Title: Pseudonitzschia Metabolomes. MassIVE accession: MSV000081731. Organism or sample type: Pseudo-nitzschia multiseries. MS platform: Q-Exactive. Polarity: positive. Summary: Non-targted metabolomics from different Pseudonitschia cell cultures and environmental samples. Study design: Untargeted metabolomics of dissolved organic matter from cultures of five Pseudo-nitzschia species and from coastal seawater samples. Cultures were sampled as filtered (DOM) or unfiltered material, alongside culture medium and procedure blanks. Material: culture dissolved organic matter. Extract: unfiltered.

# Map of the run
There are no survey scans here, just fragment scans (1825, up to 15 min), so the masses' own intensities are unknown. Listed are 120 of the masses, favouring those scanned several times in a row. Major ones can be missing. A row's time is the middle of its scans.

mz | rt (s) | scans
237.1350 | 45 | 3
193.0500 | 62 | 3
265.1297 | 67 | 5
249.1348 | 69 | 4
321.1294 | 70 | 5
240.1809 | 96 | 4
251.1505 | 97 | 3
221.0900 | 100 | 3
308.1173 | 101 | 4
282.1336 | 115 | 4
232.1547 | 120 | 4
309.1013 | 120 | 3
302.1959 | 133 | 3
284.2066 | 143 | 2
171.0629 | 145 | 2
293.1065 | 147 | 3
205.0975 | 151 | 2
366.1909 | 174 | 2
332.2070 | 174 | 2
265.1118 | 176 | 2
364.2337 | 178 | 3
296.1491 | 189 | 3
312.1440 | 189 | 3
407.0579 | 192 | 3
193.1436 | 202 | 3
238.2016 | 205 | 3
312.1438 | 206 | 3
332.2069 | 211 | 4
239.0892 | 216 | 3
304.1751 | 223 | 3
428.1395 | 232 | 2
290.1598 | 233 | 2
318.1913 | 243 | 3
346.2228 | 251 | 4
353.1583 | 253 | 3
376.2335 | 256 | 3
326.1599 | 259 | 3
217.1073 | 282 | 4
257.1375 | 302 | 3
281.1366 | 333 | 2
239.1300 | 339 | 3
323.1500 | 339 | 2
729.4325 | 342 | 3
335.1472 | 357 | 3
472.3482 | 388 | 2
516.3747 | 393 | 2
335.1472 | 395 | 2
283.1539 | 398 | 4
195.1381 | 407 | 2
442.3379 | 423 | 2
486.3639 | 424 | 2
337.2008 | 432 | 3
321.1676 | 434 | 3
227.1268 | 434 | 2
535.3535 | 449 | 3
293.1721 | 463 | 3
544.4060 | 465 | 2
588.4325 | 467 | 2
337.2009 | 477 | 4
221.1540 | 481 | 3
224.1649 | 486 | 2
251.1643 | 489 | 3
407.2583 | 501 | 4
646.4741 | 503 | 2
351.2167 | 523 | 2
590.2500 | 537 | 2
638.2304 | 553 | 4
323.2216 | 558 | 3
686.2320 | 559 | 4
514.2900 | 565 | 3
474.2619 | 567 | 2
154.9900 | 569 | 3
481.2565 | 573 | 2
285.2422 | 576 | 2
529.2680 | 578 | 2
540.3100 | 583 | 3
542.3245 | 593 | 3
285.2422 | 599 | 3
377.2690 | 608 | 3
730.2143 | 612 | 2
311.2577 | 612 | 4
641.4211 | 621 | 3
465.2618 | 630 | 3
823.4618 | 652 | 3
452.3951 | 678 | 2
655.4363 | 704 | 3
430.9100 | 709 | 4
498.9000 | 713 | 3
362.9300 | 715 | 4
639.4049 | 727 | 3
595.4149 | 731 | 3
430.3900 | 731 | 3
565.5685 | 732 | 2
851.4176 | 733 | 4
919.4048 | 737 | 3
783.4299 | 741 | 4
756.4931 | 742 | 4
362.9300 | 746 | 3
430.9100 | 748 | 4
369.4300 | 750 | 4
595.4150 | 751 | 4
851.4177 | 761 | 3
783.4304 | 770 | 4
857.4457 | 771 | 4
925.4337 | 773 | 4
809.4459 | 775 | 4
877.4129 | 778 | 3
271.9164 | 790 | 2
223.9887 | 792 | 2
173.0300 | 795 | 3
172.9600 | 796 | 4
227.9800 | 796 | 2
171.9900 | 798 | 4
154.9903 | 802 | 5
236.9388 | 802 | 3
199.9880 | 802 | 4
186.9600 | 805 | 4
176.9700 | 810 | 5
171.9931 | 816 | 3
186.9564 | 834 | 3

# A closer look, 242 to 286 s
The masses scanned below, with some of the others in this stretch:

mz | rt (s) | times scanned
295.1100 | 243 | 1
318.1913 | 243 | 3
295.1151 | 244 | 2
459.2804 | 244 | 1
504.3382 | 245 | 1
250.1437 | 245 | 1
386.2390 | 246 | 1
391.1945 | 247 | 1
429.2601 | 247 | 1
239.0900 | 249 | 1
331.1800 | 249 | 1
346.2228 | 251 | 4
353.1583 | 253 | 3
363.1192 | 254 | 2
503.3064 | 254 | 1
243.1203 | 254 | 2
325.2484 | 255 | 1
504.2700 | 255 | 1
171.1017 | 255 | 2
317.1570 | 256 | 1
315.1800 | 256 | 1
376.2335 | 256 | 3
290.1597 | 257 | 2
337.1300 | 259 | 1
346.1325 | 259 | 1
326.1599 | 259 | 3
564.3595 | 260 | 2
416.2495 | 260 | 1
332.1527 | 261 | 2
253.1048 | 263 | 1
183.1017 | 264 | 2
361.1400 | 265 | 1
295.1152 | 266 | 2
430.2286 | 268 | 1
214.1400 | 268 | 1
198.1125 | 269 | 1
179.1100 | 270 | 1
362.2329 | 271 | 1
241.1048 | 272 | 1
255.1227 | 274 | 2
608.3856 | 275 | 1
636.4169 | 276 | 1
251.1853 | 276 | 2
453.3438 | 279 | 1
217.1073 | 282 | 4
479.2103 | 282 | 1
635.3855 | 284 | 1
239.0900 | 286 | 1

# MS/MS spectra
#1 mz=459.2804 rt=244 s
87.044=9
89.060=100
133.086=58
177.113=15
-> The ion is C20H43O11+. Class: Organooxygen compounds.
Fragment ions:
87.044: C4H7O2+
89.060: C4H9O2+
133.086: C6H13O3+
177.113: C8H17O4+

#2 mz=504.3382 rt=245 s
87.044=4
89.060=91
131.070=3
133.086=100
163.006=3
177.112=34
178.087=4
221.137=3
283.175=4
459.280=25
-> Ion C22H50NO11+, likely [M+NH4]+ of C22H46O11; structure open. Class: Organooxygen compounds.
Fragment ions:
89.060: C4H9O2+
133.086: C6H13O3+
177.112: C8H17O4+
178.087: C10H12NO2+
283.175: C12H27O7+
459.280: C20H43O11+
Candidates for C22H46O11 [M+NH4]+, with the chance of each:
CCOCCOCCOCCOCCOCCOCCOCCOCCOCCOCCO (0.56)
OCCOCCOCCOCCOCCCCOCCOCCOCCOCCOCCO (0.03)
none of these (0.41)

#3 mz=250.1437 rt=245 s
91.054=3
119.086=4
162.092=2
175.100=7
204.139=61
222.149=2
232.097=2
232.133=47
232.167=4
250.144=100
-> The ion is C14H20NO3+.
Fragment ions:
91.054: C7H7+
119.086: C9H11+
175.100: C11H13NO+•
204.139: C13H18NO+
232.133: C14H18NO2+
250.144: C14H20NO3+ precursor

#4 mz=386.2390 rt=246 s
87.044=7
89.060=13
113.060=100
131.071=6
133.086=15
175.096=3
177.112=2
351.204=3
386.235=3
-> Ion C16H36NO9+, likely [M+NH4]+ of C16H32O9; structure open.
Fragment ions:
87.044: C4H7O2+
89.060: C4H9O2+
113.060: C6H9O2+
131.071: C6H11O3+
133.086: C6H13O3+
386.235: C16H36NO9+ precursor

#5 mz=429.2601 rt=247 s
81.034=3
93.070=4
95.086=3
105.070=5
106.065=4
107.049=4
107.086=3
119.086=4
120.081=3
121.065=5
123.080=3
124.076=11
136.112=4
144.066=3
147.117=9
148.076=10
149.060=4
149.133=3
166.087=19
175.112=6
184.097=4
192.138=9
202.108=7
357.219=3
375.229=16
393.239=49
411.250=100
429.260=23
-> Ion C21H37N2O7+, likely [M+H]+ of C21H36N2O7; structure open.
Fragment ions:
105.070: C8H9+
106.065: C7H8N+
121.065: C8H9O+
124.076: C7H10NO+
136.112: C9H14N+
147.117: C11H15+
148.076: C9H10NO+
149.060: C9H9O2+
166.087: C9H12NO2+
175.112: C12H15O+
184.097: C9H14NO3+
192.138: C12H18NO+
202.108: C9H16NO4+
375.229: C21H31N2O4+
393.239: C21H33N2O5+
411.250: C21H35N2O6+
429.260: C21H37N2O7+ precursor

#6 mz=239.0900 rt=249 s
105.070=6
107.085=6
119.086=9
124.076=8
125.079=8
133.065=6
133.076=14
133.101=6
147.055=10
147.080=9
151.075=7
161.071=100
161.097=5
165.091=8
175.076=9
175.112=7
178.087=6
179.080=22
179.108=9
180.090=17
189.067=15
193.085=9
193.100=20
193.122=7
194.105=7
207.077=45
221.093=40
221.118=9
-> By mass alone: 133.101 C10H13+, 133.076 C8H9N2+, 119.086 C9H11+, 107.085 C8H11+, 105.070 C8H9+.

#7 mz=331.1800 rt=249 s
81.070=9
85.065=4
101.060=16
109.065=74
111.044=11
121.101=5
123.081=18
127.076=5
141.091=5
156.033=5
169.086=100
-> Ranked ion formulas (unconfirmed): C14H27N4O3S+ 0.40. By mass alone: 127.076 C7H11O2+, 123.081 C8H11O+, 121.101 C9H13+, 111.044 C6H7O2+, 109.065 C7H9O+, 101.060 C5H9O2+, 81.070 C6H9+.

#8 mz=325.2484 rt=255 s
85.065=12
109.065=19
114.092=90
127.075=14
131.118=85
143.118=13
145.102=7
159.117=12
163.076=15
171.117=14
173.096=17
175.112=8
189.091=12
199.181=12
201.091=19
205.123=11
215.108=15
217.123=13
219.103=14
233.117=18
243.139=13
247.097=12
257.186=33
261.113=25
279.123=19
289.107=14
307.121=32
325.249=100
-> Ion formula probably C18H33N2O3+.
Fragment ions:
85.065: C5H9O+
109.065: C7H9O+
114.092: C6H12NO+
127.075: C7H11O2+
131.118: C6H15N2O+
143.118: C7H15N2O+
145.102: C11H13+
159.117: C12H15+
163.076: C10H11O2+
171.117: C13H15+
173.096: C12H13O+
175.112: C12H15O+
199.181: C11H23N2O+
257.186: C13H25N2O3+
325.249: C18H33N2O3+ precursor

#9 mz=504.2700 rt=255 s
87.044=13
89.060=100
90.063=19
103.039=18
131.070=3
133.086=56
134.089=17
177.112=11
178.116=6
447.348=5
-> By mass alone: 133.086 C6H13O3+, 103.039 C4H7O3+, 89.060 C4H9O2+, 87.044 C4H7O2+. Possible markers: 133.086 (polyethylene glycol unit), 89.060 (polyethylene glycol unit).

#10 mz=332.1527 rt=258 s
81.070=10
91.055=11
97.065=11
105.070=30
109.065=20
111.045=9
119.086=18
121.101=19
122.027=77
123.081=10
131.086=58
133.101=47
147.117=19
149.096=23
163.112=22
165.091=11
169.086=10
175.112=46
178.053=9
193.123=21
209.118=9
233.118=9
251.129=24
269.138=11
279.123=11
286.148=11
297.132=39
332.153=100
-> Ion C15H26NO5S+, likely [M+H]+ of C15H25NO5S; structure open.
Fragment ions:
81.070: C6H9+
91.055: C7H7+
97.065: C6H9O+
105.070: C8H9+
109.065: C7H9O+
111.045: C6H7O2+
119.086: C9H11+
121.101: C9H13+
122.027: C3H8NO2S+
123.081: C8H11O+
131.086: C10H11+
133.101: C10H13+
147.117: C11H15+
149.096: C10H13O+
163.112: C11H15O+
165.091: C10H13O2+
169.086: C9H13O3+
175.112: C12H15O+
178.053: C6H12NO3S+
193.123: C12H17O2+
209.118: C12H17O3+
233.118: C14H17O3+
251.129: C14H19O4+
286.148: C14H24NO3S+
332.153: C15H26NO5S+ precursor

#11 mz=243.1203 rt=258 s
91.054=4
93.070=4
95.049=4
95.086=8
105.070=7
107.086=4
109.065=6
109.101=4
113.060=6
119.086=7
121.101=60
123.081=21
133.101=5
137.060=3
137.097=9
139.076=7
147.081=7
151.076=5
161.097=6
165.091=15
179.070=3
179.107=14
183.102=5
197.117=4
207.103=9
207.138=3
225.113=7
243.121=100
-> Ranked ion formulas (unconfirmed): C10H20NaO5+ 0.11. By mass alone: 133.101 C10H13+, 119.086 C9H11+, 107.086 C8H11+, 105.070 C8H9+, 93.070 C7H9+, 91.054 C7H7+.

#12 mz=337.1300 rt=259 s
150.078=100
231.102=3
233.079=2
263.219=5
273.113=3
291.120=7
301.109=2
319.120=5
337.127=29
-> Likely calcium adduct ion: CaC14H26O5Na+.

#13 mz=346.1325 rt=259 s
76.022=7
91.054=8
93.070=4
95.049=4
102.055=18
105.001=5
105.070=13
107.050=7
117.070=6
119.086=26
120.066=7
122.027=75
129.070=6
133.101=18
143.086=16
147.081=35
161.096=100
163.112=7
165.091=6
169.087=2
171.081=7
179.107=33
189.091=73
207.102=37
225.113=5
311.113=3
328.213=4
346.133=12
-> Ion C15H24NO6S+, likely [M+H]+ of C15H23NO6S; structure open.
Fragment ions:
76.022: C2H6NS+
91.054: C7H7+
95.049: C6H7O+
102.055: C4H8NO2+
105.001: C3H5O2S+
105.070: C8H9+
107.050: C7H7O+
117.070: C9H9+
119.086: C9H11+
120.066: C4H10NO3+
122.027: C3H8NO2S+
129.070: C10H9+
133.101: C10H13+
143.086: C11H11+
147.081: C10H11O+
161.096: C11H13O+
163.112: C11H15O+
165.091: C10H13O2+
171.081: C12H11O+
179.107: C11H15O2+
189.091: C12H13O2+
207.102: C12H15O3+
225.113: C12H17O4+
346.133: C15H24NO6S+ precursor

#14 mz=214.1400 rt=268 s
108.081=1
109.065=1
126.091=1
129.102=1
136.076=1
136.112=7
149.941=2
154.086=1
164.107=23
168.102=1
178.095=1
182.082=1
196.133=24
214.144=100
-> Unassigned.

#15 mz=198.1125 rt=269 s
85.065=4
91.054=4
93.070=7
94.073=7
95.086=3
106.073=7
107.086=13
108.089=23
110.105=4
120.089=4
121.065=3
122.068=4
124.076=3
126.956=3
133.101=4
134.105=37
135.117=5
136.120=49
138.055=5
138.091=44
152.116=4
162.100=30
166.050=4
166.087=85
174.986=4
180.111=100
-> Losses from the precursor: CH4O to 166.087, C2H4O2 to 138.091. By mass alone: 138.091 C8H12NO+, 138.055 C7H8NO2+, 135.117 C10H15+, 107.086 C8H11+, 93.070 C7H9+.

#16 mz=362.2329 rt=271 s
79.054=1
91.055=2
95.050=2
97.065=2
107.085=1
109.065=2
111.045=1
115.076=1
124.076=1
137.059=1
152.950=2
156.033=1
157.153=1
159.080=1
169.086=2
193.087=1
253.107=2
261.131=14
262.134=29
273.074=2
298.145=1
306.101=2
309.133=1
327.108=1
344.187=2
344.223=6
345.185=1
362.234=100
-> Ion formula probably C21H32NO4+.

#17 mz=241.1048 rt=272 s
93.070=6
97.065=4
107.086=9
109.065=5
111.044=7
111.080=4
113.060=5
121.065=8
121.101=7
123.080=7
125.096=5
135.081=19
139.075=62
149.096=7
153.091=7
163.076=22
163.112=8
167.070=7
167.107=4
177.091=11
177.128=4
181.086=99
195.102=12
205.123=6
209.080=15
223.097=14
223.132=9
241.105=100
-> Ion C10H18NaO5+, likely [M+Na]+ of C10H18O5; structure open.
Fragment ions:
93.070: C7H9+
107.086: C8H11+
109.065: C7H9O+
111.044: C6H7O2+
113.060: C6H9O2+
121.065: C8H9O+
121.101: C9H13+
123.080: C8H11O+
125.096: C8H13O+
135.081: C9H11O+
139.075: C8H11O2+
149.096: C10H13O+
153.091: C9H13O2+
163.076: C10H11O2+
167.070: C9H11O3+
167.107: C10H15O2+
181.086: C10H13O3+
241.105: C10H18NaO5+ precursor

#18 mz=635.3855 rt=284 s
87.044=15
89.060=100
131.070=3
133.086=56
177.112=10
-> Likely HO-PEG14-OH, OCCOCCOCCOCCOCCOCCOCCOCCOCCOCCOCCOCCOCCOCCO (C28H58O15, [M+H]+). Class: Organooxygen compounds.
Fragment ions:
87.044: C4H7O2+
89.060: C4H9O2+
133.086: C6H13O3+
177.112: C8H17O4+
Candidates for C28H58O15 [M+H]+, with the chance of each:
HO-PEG14-OH, OCCOCCOCCOCCOCCOCCOCCOCCOCCOCCOCCOCCOCCOCCO (0.83)
none of these (0.17)

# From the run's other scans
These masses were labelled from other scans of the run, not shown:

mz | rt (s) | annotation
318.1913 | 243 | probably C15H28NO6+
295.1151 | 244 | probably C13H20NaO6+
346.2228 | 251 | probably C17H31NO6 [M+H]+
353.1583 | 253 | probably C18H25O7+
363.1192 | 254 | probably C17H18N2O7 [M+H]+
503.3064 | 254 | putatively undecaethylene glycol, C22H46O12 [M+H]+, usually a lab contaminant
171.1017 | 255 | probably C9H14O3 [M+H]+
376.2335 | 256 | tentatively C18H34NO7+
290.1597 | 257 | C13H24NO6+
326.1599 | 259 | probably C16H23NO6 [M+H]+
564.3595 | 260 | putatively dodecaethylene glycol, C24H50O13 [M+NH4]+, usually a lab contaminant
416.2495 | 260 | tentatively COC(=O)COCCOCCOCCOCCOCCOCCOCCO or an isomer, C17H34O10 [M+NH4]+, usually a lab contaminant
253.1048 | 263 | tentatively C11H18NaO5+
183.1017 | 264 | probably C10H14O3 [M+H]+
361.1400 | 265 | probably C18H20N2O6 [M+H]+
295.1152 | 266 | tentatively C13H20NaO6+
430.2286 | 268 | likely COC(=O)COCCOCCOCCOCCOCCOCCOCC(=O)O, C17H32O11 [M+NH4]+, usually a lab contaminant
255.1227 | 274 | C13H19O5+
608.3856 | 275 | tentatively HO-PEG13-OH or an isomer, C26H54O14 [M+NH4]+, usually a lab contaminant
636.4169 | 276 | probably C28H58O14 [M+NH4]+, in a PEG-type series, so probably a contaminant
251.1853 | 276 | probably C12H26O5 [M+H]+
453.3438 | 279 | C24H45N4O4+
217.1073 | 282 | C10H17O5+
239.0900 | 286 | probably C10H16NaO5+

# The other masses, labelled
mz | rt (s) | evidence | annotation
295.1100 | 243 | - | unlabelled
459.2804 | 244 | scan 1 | C20H43O11+, in a PEG-type series, so probably a contaminant
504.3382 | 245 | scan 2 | probably C22H46O11 [M+NH4]+, in a PEG-type series, so probably a contaminant
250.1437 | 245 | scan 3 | C14H20NO3+
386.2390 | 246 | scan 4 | probably C16H32O9 [M+NH4]+
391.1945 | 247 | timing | probably [M+Na]+ of the molecule that gives 386.2390 (C16H32O9)
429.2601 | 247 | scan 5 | probably C21H36N2O7 [M+H]+
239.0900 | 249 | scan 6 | unlabelled
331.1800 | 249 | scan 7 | unlabelled
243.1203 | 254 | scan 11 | unlabelled
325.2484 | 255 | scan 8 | tentatively C18H33N2O3+
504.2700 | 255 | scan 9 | unlabelled
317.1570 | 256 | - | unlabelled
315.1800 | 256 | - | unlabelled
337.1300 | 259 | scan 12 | probably a calcium adduct ion
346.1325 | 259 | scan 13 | probably C15H23NO6S [M+H]+
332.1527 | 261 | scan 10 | probably C15H25NO5S [M+H]+
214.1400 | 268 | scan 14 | unlabelled
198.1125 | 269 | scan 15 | unlabelled
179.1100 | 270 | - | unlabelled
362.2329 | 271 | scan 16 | tentatively C21H32NO4+
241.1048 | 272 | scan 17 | probably C10H18O5 [M+Na]+
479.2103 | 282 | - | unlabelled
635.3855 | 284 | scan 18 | likely HO-PEG14-OH, C28H58O15 [M+H]+, usually a lab contaminant

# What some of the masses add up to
- At 246 s, 2 masses probably come from one molecule, C16H32O9: 386.2390 [M+NH4]+ and 391.1945 [M+Na]+.